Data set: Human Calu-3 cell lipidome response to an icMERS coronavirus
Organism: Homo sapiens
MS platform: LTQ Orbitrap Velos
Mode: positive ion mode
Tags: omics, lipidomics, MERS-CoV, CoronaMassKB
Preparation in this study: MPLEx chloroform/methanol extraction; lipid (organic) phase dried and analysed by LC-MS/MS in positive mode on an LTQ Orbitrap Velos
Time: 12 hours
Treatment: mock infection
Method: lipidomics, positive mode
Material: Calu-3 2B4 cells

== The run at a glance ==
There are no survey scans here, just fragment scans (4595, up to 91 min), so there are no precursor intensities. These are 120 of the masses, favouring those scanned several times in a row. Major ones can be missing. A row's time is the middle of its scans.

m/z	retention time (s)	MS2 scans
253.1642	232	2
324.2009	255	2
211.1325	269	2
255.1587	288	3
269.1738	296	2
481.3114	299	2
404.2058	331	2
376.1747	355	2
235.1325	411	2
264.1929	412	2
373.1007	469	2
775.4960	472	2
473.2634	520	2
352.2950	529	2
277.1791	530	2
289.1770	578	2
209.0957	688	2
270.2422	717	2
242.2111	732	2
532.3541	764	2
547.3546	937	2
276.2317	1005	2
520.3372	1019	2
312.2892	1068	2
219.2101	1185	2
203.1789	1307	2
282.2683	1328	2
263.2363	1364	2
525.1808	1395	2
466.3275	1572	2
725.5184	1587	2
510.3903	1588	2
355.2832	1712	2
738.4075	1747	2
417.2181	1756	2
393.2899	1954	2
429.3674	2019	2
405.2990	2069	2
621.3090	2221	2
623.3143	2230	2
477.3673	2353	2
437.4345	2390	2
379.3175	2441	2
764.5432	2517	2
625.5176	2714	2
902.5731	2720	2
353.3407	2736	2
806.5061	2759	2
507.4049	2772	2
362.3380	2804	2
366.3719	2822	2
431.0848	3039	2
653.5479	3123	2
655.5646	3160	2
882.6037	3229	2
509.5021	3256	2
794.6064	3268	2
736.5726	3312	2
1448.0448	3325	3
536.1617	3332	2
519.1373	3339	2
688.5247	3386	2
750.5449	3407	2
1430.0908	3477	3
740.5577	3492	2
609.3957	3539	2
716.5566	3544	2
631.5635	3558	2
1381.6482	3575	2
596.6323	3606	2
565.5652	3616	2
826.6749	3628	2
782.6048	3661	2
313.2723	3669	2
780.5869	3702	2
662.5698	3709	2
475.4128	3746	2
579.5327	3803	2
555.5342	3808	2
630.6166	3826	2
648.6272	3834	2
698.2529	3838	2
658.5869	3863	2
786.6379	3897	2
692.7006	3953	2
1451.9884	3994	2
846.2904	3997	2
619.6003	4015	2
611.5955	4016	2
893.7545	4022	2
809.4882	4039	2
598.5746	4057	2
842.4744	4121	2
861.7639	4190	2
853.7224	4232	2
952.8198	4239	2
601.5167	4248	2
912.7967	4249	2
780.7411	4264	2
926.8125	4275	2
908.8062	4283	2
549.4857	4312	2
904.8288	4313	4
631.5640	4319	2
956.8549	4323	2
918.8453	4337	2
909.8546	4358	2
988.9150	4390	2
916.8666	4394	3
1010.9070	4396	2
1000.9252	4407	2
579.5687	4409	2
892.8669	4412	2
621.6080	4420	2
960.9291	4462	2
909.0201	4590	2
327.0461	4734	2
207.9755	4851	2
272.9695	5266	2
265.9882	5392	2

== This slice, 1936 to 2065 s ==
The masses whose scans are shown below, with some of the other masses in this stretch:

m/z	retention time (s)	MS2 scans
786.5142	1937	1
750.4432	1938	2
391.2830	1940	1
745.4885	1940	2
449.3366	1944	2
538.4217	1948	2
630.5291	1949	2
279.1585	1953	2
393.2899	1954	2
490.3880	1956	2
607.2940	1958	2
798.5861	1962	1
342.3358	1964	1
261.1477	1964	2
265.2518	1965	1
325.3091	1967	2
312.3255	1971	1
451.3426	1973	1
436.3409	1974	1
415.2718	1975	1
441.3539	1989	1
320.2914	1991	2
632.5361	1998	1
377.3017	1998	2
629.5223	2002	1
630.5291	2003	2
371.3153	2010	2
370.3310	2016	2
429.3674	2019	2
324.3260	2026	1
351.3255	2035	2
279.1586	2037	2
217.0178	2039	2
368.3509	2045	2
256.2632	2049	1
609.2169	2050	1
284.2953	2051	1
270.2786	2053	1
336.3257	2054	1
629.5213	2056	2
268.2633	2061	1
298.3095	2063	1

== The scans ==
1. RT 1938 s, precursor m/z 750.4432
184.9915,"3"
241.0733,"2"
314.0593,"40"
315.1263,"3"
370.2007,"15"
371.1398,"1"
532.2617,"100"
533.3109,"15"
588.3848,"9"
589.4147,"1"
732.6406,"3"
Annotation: Best ion formula, uncertain: C44H61N3NaO6+. A better scan would help confirm this.

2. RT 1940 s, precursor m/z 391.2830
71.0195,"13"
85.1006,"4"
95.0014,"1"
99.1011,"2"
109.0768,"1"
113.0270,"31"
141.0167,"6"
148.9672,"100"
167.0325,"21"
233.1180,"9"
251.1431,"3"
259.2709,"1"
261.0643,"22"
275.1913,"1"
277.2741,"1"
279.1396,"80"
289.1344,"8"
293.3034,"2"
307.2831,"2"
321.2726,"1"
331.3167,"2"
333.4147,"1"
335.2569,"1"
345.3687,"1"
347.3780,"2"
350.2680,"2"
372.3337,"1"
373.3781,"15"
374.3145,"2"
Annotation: Best ion formula, uncertain: C24H39O4+. Some main peaks are unassigned, so the spectrum may be mixed.

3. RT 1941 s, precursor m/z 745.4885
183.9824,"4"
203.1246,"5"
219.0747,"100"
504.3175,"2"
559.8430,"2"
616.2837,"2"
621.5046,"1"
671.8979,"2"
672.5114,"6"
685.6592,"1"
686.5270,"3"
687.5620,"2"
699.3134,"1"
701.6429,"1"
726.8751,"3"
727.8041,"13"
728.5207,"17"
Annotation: Tentatively CC(C)(C)c1cc(O)ccc1Cn1c(=O)n(Cc2cc(C(C)(C)C)c(O)c(C(C)(C)C)c2)c(=O)n(Cc2cc(C(C)(C)C)c(O)c(C(C)(C)C)c2)c1=O or a related isomer (C44H61N3O6, [M+NH4]+). Another ion of the same compound would help confirm this. Estimated probability 0.51.

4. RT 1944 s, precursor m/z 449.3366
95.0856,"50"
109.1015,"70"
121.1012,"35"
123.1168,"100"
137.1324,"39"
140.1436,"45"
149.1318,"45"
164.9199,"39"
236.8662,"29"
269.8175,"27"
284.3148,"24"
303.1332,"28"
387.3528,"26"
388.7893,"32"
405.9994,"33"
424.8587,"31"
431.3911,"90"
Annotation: Assigned product ions: 123.1168 C9H15+, 109.1015 C8H13+, 95.0856 C7H11+. Best ion formula, uncertain: C26H45N2O4+. Estimated probability 0.60.

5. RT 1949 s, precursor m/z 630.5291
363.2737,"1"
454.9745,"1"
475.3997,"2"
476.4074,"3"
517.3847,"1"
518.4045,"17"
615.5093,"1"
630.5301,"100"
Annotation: Tentative formulas, best first: C36H72NO7+ 0.87. If C36H72NO7+: fragment formulas: 518.4045 C28H56NO7+, 475.3997 C27H55O6+, 363.2737 C19H39O6+.

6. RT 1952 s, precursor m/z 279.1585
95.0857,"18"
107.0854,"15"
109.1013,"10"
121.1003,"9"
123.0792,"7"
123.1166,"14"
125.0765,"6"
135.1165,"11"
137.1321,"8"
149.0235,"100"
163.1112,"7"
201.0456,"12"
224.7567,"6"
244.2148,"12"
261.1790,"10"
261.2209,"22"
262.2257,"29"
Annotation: C16H23O4+; most likely C16H22O4 as [M+H]+. No structure assigned. Estimated probability 0.91. Class: Benzene and substituted derivatives. A better scan would help confirm this.
Possible structures for C16H22O4 [M+H]+ (probability): Dibutyl phthalate, CCCCOC(=O)c1ccccc1C(=O)OCCCC, p=0.29; Diisobutyl phthalate, CC(C)COC(=O)c1ccccc1C(=O)OCC(C)C, p=0.06; Octyl hydrogen phthalate, CCCCCCCCOC(=O)c1ccccc1C(=O)O, p=0.05; none of these, p=0.60

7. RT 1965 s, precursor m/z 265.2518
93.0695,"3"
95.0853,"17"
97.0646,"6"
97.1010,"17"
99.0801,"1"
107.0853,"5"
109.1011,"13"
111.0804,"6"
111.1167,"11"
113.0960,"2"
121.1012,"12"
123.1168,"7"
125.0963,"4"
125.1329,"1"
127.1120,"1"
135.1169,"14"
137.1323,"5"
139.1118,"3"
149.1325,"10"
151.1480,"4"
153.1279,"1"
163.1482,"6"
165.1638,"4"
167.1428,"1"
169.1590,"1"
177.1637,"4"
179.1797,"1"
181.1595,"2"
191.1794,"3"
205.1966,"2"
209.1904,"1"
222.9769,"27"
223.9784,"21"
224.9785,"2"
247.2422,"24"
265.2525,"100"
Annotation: Losses from the precursor: H2O to 247.2422. Assigned product ions: 247.2422 C18H31+, 97.1010 C7H13+, 95.0853 C7H11+. The ion is C18H33O+. Estimated probability 1.00. Class: Fatty Acyls.

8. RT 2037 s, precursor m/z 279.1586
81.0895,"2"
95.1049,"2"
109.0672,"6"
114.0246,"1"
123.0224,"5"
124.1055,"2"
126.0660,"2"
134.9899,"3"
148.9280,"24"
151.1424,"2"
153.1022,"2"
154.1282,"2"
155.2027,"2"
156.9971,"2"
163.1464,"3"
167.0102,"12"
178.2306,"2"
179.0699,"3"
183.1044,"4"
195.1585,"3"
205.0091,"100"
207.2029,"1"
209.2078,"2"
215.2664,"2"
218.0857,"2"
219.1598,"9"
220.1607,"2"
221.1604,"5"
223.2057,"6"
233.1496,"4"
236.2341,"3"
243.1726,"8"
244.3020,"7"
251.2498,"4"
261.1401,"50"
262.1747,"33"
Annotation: The ion is C16H23O4+. A better scan would help confirm this. Some main peaks are unassigned, so the spectrum may be mixed.

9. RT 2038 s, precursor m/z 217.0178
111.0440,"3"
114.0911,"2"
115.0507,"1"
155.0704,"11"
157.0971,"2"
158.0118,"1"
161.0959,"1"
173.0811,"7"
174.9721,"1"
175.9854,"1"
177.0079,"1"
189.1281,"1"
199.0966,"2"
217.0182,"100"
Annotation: Small ions: 111.0440 C6H7O2+.

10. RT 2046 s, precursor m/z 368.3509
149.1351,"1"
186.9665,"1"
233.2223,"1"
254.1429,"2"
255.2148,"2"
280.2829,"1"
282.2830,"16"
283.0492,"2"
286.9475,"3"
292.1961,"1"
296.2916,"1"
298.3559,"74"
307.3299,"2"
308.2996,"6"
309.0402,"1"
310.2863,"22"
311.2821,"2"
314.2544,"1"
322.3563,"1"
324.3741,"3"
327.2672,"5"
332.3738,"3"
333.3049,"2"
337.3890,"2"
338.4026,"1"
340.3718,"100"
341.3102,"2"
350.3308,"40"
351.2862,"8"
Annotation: Best ion formula, uncertain: C23H46NO2+. Some main peaks are unassigned, so the spectrum may be mixed.

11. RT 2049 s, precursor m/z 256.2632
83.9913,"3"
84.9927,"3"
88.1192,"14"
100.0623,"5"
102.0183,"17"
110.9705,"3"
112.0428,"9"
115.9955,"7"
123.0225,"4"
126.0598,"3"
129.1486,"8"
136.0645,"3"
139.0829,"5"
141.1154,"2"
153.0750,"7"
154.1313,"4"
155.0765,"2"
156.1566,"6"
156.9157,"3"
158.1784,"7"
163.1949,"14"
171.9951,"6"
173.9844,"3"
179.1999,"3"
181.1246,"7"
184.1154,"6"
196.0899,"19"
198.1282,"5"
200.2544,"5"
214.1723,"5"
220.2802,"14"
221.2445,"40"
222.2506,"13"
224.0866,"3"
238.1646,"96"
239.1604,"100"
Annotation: Best ion formula, uncertain: C16H34NO+. A better scan would help confirm this. Some main peaks are unassigned, so the spectrum may be mixed.

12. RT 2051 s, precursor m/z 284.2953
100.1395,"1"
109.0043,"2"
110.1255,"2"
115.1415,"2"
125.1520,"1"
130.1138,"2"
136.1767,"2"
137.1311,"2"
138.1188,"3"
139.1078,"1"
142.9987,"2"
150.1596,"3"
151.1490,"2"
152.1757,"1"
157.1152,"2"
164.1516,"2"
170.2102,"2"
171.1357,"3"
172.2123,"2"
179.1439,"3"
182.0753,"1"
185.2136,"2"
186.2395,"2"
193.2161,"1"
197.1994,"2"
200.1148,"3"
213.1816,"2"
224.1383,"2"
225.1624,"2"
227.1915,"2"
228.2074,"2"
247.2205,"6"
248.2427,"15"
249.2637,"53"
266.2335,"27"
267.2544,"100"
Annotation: Best ion formula, uncertain: C18H38NO+. A better scan would help confirm this.

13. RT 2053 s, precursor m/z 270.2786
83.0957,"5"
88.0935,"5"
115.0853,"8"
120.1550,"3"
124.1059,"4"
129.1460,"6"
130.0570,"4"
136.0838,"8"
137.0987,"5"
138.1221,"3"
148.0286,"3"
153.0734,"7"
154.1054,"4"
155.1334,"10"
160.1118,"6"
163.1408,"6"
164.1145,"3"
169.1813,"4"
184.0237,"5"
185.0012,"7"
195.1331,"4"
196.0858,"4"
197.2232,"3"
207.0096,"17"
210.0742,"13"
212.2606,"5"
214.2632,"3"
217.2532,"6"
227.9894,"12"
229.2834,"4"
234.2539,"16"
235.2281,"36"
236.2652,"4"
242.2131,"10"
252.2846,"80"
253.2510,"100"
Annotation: Best ion formula, uncertain: C17H36NO+.

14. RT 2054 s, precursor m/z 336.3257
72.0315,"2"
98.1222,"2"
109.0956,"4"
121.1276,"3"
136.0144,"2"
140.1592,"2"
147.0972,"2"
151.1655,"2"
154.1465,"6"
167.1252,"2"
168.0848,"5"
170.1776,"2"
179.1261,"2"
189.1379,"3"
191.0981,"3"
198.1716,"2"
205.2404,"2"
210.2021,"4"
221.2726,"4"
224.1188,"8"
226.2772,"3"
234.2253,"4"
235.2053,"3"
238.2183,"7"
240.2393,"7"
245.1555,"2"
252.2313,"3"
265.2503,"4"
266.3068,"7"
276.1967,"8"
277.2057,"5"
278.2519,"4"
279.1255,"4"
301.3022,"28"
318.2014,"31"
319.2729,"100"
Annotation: Best ion formula, uncertain: C22H42NO+. A better scan would help confirm this.

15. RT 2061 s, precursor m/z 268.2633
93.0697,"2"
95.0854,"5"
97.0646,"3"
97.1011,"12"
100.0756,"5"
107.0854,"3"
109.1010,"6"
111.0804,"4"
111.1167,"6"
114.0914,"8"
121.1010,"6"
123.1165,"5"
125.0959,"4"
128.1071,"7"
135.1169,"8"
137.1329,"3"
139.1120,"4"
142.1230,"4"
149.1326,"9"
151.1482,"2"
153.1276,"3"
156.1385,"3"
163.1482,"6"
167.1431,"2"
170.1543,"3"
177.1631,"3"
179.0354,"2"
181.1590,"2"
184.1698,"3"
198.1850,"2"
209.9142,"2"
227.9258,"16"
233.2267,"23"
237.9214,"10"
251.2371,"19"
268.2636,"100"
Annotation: Losses from the precursor: NH3 to 251.2371, H2O + NH3 to 233.2267. Fragments: 251.2371 C17H31O+, 233.2267 C17H29+, 135.1169 C10H15+, 97.1011 C7H13+. Probably FA 17:1 amide, C17H33NO, as [M+H]+. Estimated probability 0.80.

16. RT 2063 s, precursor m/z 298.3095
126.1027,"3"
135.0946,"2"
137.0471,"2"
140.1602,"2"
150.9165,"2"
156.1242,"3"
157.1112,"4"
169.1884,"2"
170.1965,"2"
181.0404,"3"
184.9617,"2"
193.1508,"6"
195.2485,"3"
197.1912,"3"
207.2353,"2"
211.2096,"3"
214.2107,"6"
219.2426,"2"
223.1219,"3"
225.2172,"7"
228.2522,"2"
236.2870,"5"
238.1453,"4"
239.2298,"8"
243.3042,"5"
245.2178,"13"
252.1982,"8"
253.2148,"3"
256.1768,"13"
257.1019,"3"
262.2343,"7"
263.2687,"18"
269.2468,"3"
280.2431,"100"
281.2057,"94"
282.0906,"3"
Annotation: Best ion formula, uncertain: C19H40NO+. Some main peaks are unassigned, so the spectrum may be mixed.

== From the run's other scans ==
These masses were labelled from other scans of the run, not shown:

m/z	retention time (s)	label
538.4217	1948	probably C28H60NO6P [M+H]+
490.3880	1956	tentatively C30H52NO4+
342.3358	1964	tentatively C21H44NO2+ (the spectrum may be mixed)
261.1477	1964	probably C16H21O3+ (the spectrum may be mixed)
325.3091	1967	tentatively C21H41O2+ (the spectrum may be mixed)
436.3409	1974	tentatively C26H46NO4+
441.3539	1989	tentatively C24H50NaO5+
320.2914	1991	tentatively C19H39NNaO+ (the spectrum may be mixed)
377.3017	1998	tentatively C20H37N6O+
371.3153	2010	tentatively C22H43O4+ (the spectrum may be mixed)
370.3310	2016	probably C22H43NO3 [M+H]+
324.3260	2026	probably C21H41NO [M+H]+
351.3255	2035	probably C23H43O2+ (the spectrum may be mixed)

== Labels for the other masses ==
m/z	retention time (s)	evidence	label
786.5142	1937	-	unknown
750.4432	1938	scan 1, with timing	probably [M+Na]+ of the molecule that gives 745.4885 (C44H61N3O6), usually a lab contaminant
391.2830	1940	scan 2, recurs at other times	tentatively C24H39O4+ (the spectrum may be mixed) (perhaps background, or a peak's tail)
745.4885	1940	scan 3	tentatively CC(C)(C)c1cc(O)ccc1Cn1c(=O)n(Cc2cc(C(C)(C)C)c(O)c(C(C)(C)C)c2)c(=O)n(Cc2cc(C(C)(C)C)c(O)c(C(C)(C)C)c2)c1=O or an isomer, C44H61N3O6 [M+NH4]+, usually a lab contaminant
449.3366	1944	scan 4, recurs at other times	tentatively C26H45N2O4+ (perhaps background, or a peak's tail)
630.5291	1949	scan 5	unknown
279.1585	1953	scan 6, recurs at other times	probably C16H22O4 [M+H]+ (perhaps background, or a peak's tail)
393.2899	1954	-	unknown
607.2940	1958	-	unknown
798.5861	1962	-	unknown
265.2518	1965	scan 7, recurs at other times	C18H33O+ (perhaps background, or a peak's tail)
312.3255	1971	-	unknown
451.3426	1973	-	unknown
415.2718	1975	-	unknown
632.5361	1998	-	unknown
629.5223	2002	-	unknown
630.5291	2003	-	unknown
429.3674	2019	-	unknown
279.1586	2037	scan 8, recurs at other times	probably C16H23O4+ (the spectrum may be mixed) (perhaps background, or a peak's tail)
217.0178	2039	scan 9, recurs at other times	unknown (perhaps background, or a peak's tail)
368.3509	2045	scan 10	tentatively C23H46NO2+ (the spectrum may be mixed)
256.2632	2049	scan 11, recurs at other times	tentatively C16H34NO+ (the spectrum may be mixed) (perhaps background, or a peak's tail)
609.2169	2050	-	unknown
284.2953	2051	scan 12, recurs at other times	tentatively C18H38NO+ (perhaps background, or a peak's tail)
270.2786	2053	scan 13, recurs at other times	tentatively C17H36NO+ (perhaps background, or a peak's tail)
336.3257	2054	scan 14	tentatively C22H42NO+
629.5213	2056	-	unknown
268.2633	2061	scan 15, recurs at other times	likely FA 17:1 amide, C17H33NO [M+H]+, usually a lab contaminant (perhaps background, or a peak's tail)
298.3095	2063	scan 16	tentatively C19H40NO+ (the spectrum may be mixed)

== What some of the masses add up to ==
- At 1940 s, 2 masses probably come from one molecule, tentatively CC(C)(C)c1cc(O)ccc1Cn1c(=O)n(Cc2cc(C(C)(C)C)c(O)c(C(C)(C)C)c2)c(=O)n(Cc2cc(C(C)(C)C)c(O)c(C(C)(C)C)c2)c1=O or an isomer (C44H61N3O6), usually a lab contaminant: 745.4885 [M+NH4]+ and 750.4432 [M+Na]+.